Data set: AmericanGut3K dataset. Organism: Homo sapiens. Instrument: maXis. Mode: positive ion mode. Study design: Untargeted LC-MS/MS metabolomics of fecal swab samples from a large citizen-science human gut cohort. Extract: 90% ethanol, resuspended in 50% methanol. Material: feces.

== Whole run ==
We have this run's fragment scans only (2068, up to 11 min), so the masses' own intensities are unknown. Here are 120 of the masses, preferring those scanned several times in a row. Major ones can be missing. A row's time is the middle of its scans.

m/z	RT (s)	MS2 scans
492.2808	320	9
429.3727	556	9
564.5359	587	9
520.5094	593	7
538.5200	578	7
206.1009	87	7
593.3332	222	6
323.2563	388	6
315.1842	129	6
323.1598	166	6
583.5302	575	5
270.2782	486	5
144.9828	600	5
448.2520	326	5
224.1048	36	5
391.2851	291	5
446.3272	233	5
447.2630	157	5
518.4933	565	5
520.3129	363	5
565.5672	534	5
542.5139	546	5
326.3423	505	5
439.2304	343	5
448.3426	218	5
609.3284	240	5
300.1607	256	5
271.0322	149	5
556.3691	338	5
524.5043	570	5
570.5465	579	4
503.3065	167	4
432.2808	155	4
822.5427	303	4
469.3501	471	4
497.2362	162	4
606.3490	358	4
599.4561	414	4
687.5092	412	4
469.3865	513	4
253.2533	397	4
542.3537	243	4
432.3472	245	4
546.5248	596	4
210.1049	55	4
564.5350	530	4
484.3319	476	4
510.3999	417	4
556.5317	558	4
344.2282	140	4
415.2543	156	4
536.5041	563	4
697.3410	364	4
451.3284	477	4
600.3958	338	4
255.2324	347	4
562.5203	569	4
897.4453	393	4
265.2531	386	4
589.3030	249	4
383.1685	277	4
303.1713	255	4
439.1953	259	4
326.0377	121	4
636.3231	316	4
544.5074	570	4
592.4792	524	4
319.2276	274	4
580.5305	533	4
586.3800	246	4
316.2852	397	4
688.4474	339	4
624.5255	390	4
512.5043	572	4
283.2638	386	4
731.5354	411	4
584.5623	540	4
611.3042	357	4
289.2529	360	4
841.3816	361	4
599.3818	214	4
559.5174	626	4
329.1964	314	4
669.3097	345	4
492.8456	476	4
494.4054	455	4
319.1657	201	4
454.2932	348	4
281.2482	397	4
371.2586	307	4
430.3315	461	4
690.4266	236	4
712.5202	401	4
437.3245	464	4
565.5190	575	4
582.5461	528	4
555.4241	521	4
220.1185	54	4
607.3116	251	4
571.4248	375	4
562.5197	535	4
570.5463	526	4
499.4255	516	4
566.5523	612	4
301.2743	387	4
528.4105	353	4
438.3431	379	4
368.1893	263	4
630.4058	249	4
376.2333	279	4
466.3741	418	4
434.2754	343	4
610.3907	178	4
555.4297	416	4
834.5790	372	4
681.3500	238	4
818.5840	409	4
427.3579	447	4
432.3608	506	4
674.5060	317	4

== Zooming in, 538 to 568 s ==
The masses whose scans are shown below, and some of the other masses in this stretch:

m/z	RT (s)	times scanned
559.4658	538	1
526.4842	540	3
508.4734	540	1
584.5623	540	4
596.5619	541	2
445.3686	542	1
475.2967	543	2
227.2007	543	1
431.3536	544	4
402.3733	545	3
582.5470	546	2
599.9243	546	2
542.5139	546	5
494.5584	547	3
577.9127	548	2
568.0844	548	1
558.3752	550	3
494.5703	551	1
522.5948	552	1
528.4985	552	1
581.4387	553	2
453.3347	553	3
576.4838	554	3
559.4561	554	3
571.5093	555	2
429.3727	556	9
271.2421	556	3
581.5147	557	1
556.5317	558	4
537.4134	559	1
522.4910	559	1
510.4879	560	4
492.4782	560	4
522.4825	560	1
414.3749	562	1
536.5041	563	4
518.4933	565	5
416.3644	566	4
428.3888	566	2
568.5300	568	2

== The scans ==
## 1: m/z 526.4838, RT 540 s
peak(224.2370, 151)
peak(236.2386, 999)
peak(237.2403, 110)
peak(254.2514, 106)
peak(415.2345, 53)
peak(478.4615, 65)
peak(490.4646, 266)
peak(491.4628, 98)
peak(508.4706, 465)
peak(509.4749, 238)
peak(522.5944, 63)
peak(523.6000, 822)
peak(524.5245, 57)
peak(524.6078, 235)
The ion is C32H64NO4+. This scan alone may not settle the call.

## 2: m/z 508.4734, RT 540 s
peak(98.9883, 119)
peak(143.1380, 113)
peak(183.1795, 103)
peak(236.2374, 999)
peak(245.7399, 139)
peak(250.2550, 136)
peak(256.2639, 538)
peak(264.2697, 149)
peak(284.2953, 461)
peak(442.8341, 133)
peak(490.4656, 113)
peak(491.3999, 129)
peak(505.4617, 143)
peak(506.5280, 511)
Tentatively the lipid Cer 32:2;O2 (C32H61NO3, [M+H]+).
Peak assignments: 236.2374 = C16H30N+; 256.2639 = C16H34NO+; 264.2697 = C18H34N+; 284.2953 = C18H38NO+

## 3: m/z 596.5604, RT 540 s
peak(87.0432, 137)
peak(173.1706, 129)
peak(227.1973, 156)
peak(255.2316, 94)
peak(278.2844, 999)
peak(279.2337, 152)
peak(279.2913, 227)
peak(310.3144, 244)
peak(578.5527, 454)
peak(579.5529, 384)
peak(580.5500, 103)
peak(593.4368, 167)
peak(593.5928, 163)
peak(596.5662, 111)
The ion is C37H74NO4+.

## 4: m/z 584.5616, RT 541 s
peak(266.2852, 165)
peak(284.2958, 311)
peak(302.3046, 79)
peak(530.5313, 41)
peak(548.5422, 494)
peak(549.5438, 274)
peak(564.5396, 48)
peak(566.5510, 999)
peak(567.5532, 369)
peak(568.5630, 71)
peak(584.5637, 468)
Tentatively the lipid Cer 36:0;O3 (C36H73NO4, [M+H]+).
Peak assignments: 266.2852 = C18H36N+; 284.2958 = C18H38NO+; 302.3046 = C18H40NO2+; 530.5313 = C36H68NO+ (3 H2O lost); 548.5422 = C36H70NO2+ (2 H2O lost); 566.5510 = C36H72NO3+ (H2O lost); 584.5637 = C36H74NO4+ precursor

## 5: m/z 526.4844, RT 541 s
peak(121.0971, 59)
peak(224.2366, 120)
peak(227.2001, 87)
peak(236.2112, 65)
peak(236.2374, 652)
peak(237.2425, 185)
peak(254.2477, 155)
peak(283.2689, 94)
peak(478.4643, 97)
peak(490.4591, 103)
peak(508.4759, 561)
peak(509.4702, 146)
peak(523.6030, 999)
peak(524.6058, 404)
The ion is C32H64NO4+. This scan alone may not settle the call. Some main peaks are unassigned, so the spectrum may be mixed.

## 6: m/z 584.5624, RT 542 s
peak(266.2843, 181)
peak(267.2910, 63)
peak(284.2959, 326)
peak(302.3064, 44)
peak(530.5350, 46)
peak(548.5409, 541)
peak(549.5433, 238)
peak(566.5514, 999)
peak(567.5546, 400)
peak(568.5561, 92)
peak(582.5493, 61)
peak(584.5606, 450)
Tentatively the lipid Cer 36:0;O3 (C36H73NO4, [M+H]+).
Peak assignments: 266.2843 = C18H36N+; 284.2959 = C18H38NO+; 302.3064 = C18H40NO2+; 548.5409 = C36H70NO2+ (2 H2O lost); 566.5514 = C36H72NO3+ (H2O lost); 584.5606 = C36H74NO4+ precursor

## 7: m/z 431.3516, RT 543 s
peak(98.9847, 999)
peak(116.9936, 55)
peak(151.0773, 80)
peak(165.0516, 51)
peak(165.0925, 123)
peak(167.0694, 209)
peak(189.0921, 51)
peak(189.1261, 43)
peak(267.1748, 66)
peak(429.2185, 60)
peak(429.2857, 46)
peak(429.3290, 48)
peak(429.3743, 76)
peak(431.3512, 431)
Tentative composition C28H47O3+. This scan alone may not settle the call. Some main peaks are unassigned, so the spectrum may be mixed.

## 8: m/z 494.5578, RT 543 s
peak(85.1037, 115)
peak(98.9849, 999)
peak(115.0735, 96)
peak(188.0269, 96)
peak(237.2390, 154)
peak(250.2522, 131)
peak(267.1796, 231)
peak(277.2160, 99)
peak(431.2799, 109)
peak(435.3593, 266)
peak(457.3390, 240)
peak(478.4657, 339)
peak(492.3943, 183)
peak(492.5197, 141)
Formula: undetermined. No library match.

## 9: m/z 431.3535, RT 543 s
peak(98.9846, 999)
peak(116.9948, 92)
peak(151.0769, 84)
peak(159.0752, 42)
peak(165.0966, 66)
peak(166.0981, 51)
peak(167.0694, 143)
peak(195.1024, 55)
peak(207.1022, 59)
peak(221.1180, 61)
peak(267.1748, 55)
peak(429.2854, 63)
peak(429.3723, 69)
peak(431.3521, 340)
Tentative composition C28H47O3+. This scan alone may not settle the call. Some main peaks are unassigned, so the spectrum may be mixed.

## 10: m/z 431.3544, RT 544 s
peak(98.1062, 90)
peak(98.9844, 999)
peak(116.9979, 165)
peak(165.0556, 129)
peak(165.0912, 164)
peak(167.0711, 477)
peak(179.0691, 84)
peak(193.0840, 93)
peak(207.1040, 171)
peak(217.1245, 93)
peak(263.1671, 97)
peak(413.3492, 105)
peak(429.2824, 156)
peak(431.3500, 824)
Fragments with one fitting formula: 167.0711 C9H11O3+. Formula: undetermined. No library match.

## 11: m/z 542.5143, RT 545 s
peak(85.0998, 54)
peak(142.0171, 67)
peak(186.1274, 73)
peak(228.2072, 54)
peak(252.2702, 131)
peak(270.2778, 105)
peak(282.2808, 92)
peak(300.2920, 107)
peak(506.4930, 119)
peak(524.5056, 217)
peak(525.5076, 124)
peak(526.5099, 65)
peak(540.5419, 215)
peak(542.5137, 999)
Tentatively the lipid Cer 33:0;O3 (C33H67NO4, [M+H]+).

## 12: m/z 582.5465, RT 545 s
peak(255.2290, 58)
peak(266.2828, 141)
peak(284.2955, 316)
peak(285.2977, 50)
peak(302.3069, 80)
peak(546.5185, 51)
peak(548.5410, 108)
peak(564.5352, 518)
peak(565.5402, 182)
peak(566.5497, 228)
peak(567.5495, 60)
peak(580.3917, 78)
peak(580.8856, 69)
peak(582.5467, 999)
The ion is C36H72NO4+. This scan alone may not settle the call.

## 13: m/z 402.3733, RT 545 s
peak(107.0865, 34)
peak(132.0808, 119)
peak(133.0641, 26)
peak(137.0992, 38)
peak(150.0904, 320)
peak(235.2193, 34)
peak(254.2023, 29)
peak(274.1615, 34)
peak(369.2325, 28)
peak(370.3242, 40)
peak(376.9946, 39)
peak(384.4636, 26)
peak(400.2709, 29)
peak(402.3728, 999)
Tentative composition C27H48NO+. This scan alone may not settle the call.

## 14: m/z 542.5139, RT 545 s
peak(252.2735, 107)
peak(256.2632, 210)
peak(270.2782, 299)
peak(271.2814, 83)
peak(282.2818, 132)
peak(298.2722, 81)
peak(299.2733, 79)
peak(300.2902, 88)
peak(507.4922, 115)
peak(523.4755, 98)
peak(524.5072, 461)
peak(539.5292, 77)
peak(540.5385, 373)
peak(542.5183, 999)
The ion is C33H68NO4+.

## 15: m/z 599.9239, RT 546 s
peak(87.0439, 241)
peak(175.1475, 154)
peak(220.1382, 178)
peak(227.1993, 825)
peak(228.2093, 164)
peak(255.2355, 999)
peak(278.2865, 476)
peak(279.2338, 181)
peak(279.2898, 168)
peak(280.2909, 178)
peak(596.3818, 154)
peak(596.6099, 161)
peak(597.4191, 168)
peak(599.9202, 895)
Fragments with one fitting formula: 87.0439 C4H7O2+. Formula: undetermined. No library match.

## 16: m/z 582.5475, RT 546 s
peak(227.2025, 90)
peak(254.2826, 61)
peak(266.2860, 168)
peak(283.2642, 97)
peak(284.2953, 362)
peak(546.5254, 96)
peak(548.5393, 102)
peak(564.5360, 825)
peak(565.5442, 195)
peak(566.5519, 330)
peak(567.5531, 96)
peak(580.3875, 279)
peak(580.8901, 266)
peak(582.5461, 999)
Tentatively the lipid Cer 36:1;O3 (C36H71NO4, [M+H]+). This scan alone may not settle the call.
Peak assignments: 283.2642 = C18H35O2+; 284.2953 = C18H38NO+; 546.5254 = C36H68NO2+ (2 H2O lost); 564.5360 = C36H70NO3+ (H2O lost); 582.5461 = C36H72NO4+ precursor

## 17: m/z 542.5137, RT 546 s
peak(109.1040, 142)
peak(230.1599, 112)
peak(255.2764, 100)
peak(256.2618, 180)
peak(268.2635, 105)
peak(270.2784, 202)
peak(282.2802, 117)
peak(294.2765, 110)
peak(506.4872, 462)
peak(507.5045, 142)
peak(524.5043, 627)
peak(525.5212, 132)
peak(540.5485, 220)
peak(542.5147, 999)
Tentative composition C33H68NO4+.

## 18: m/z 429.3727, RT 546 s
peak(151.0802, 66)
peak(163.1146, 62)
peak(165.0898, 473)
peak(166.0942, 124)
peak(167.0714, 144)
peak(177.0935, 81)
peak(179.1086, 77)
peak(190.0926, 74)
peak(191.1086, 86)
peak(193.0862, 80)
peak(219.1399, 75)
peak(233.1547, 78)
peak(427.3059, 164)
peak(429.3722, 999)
The ion is C29H49O2+.

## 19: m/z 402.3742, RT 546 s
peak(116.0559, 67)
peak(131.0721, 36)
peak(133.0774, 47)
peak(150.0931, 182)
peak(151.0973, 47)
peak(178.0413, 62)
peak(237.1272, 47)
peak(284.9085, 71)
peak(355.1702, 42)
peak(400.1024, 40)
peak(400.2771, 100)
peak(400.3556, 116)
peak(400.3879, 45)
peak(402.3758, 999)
Tentative composition C27H48NO+. This scan alone may not settle the call.

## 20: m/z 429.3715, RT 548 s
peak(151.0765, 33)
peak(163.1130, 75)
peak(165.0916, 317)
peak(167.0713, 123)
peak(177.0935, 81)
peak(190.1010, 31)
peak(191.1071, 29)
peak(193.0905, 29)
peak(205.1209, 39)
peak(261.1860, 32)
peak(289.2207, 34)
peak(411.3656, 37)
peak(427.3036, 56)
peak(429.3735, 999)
Tentative composition C29H49O2+.
Peak assignments: 151.0765 = C9H11O2+; 163.1130 = C11H15O+; 165.0916 = C10H13O2+; 191.1071 = C12H15O2+; 261.1860 = C17H25O2+ (C12H24 lost); 429.3735 = C29H49O2+ precursor

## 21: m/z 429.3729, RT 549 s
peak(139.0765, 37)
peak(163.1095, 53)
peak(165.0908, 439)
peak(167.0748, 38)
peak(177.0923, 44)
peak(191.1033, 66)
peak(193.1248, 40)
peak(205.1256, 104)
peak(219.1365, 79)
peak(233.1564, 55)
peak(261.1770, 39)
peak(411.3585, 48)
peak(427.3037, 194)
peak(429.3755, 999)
The ion is C29H49O2+.

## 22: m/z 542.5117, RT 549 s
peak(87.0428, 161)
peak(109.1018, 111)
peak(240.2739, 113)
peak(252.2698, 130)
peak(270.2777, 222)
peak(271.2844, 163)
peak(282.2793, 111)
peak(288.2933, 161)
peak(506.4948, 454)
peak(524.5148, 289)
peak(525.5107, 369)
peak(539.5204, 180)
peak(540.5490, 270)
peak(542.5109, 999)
Fragments with one fitting formula: 109.1018 C8H13+. Formula: undetermined. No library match.

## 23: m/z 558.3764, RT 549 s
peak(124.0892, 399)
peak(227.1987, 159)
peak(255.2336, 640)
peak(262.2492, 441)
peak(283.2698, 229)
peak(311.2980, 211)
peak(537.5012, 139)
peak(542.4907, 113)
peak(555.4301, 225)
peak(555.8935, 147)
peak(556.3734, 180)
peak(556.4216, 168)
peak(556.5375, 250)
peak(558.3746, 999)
Formula: undetermined. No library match.

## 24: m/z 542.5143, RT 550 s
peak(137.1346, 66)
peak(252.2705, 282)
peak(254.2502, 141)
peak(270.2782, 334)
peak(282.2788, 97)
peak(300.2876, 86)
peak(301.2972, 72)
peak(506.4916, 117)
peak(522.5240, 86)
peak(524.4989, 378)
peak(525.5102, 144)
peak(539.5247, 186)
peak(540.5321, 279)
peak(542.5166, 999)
The ion is C33H68NO4+.

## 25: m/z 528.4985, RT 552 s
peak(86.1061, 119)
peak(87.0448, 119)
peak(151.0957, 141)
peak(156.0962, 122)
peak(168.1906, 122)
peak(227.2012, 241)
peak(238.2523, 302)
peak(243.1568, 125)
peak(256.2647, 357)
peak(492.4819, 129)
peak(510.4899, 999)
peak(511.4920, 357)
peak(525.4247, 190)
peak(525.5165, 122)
Neutral losses: H2O to 510.4899. Fragments with one fitting formula: 87.0448 C4H7O2+. Formula: undetermined. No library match.

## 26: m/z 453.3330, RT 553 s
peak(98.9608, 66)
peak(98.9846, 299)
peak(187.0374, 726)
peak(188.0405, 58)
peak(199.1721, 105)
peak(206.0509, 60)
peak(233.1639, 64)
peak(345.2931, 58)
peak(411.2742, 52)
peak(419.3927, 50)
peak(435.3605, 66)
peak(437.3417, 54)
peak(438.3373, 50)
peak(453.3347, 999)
Tentative composition C23H50O6P+. This scan alone may not settle the call.
Structure candidates for C23H49O6P [M+H]+, most likely first: 2,3-dihydroxypropyl icosyl hydrogen phosphate, CCCCCCCCCCCCCCCCCCCCOP(=O)(O)OCC(O)CO 0.08; CC(C)(CCCCCO)CCCCOCCCCC(C)(C)CCCCOP(=O)(O)O 0.03; not listed 0.89
Peak assignments: 98.9846 = H4O4P+; 187.0374 = C4H12O6P+; 453.3347 = C23H50O6P+ precursor

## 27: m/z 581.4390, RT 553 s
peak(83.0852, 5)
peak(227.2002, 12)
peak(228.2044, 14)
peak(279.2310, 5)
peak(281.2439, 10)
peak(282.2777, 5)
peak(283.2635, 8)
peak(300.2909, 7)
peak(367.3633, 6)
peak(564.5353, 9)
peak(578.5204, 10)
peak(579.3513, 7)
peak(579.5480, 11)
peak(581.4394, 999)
Tentative composition C32H62NaO7+. This ion alone may not settle the call.

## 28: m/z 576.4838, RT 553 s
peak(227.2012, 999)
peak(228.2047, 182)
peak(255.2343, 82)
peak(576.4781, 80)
Tentative composition C32H66NO7+. This ion alone may not settle the call.
Peak assignments: 227.2012 = C14H27O2+; 576.4781 = C32H66NO7+ precursor

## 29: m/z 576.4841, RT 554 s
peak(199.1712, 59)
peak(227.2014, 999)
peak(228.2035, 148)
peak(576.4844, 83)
Tentative composition C32H66NO7+. This ion alone may not settle the call.
Peak assignments: 227.2014 = C14H27O2+; 576.4844 = C32H66NO7+ precursor

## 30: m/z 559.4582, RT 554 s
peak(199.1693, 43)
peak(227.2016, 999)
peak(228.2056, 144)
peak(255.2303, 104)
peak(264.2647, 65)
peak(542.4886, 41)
Ion C32H63O7+, likely [M+H]+ of C32H62O7; structure open. This scan alone may not settle the call.
Structure candidates, most likely first: CCCCCCCCCCCC(=O)OCCOCCOCCOCCOC(=O)CCCCCCCCCCC as [M+H]+ 0.45; CCCCCCCCCCCC(=O)OCCOCCOCCOCCOCCOCCOCCCCCCCC as [M+H-H2O]+ 0.07; not listed 0.48
Peak assignments: 199.1693 = C12H23O2+; 227.2016 = C14H27O2+

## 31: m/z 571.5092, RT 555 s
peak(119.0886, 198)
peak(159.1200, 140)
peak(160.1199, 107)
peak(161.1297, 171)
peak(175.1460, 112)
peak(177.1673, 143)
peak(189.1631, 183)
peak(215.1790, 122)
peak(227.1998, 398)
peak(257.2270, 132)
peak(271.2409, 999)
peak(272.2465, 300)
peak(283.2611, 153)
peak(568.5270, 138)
Tentative composition C38H67O3+.

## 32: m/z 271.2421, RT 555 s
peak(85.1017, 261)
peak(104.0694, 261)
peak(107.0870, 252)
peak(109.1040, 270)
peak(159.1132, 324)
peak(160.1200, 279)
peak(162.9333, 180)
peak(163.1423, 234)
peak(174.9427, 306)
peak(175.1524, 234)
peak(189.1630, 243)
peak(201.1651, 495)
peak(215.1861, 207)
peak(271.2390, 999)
Tentative composition C20H31+.

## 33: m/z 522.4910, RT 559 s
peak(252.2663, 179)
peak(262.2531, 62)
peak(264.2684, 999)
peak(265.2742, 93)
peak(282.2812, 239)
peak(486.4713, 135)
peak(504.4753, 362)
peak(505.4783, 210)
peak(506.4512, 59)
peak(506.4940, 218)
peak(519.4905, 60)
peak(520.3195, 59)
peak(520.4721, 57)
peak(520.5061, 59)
[M+H]+ of Cer 18:1;O2/15:1, C33H63NO3 (rule-based lipid annotation).
Peak assignments: 262.2531 = C18H32N+; 264.2684 = C18H34N+

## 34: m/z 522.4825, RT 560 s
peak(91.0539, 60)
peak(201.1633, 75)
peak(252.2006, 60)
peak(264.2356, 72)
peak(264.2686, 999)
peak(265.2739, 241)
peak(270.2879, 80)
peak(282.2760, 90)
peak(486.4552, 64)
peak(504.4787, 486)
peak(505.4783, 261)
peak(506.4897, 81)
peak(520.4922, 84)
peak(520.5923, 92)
Fragments with one fitting formula: 91.0539 C7H7+. Formula: undetermined. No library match.

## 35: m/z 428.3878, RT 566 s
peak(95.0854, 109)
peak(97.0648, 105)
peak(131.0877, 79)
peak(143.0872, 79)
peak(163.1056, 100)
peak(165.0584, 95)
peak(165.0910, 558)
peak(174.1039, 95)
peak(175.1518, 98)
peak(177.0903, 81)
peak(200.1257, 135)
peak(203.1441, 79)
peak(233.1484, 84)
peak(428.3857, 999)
Fragments with one fitting formula: 97.0648 C6H9O+, 95.0854 C7H11+. Formula: undetermined. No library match.

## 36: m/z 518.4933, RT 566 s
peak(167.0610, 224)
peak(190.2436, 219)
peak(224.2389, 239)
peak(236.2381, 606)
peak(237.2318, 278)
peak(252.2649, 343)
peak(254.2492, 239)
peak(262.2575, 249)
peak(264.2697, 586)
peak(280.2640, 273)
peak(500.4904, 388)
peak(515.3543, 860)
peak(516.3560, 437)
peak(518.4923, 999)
Tentative composition C34H64NO2+. Some main peaks are unassigned, so the spectrum may be mixed.

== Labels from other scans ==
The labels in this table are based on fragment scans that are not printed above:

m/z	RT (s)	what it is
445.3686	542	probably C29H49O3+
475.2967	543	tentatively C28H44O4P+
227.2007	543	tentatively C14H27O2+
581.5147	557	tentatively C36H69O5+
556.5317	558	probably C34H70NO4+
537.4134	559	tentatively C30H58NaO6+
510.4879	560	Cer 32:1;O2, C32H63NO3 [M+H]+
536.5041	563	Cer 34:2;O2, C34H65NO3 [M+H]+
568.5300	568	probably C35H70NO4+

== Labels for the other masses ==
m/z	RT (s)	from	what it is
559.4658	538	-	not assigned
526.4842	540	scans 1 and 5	probably C32H64NO4+
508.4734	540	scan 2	tentatively Cer 32:2;O2, C32H61NO3 [M+H]+
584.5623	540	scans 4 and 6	tentatively Cer 36:0;O3, C36H73NO4 [M+H]+
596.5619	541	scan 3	probably C37H74NO4+
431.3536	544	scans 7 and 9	tentatively C28H47O3+ (the spectrum may be mixed)
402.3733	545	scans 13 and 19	tentatively C27H48NO+
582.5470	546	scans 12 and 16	tentatively Cer 36:1;O3, C36H71NO4 [M+H]+
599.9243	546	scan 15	not assigned
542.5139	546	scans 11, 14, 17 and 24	tentatively Cer 33:0;O3, C33H67NO4 [M+H]+
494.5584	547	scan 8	not assigned
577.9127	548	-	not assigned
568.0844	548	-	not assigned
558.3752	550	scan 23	not assigned
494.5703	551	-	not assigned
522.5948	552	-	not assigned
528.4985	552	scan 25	not assigned
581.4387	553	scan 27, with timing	probably [M+Na]+ of the molecule that gives 559.4561 (C32H62O7)
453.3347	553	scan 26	tentatively C23H50O6P+
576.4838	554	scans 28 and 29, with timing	probably [M+NH4]+ of the molecule that gives 559.4561 (C32H62O7)
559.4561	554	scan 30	probably C32H62O7 [M+H]+
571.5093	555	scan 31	tentatively C38H67O3+
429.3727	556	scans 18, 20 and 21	probably C29H49O2+
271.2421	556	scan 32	tentatively C20H31+
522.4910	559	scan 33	Cer 18:1;O2/15:1, C33H63NO3 [M+H]+
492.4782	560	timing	probably [M+H-H2O]+ of the molecule that gives 510.4879 (Cer 32:1;O2)
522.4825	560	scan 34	not assigned
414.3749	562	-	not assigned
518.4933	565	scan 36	tentatively C34H64NO2+ (the spectrum may be mixed)
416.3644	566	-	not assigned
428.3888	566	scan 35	not assigned

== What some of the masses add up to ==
- At 554 s, 3 masses probably come from one molecule, C32H62O7: 559.4561 [M+H]+, 581.4387 [M+Na]+ and 576.4838 [M+NH4]+.
- At 560 s, 2 masses probably come from one molecule, Cer 32:1;O2 (C32H63NO3): 510.4879 [M+H]+ and 492.4782 [M+H-H2O]+.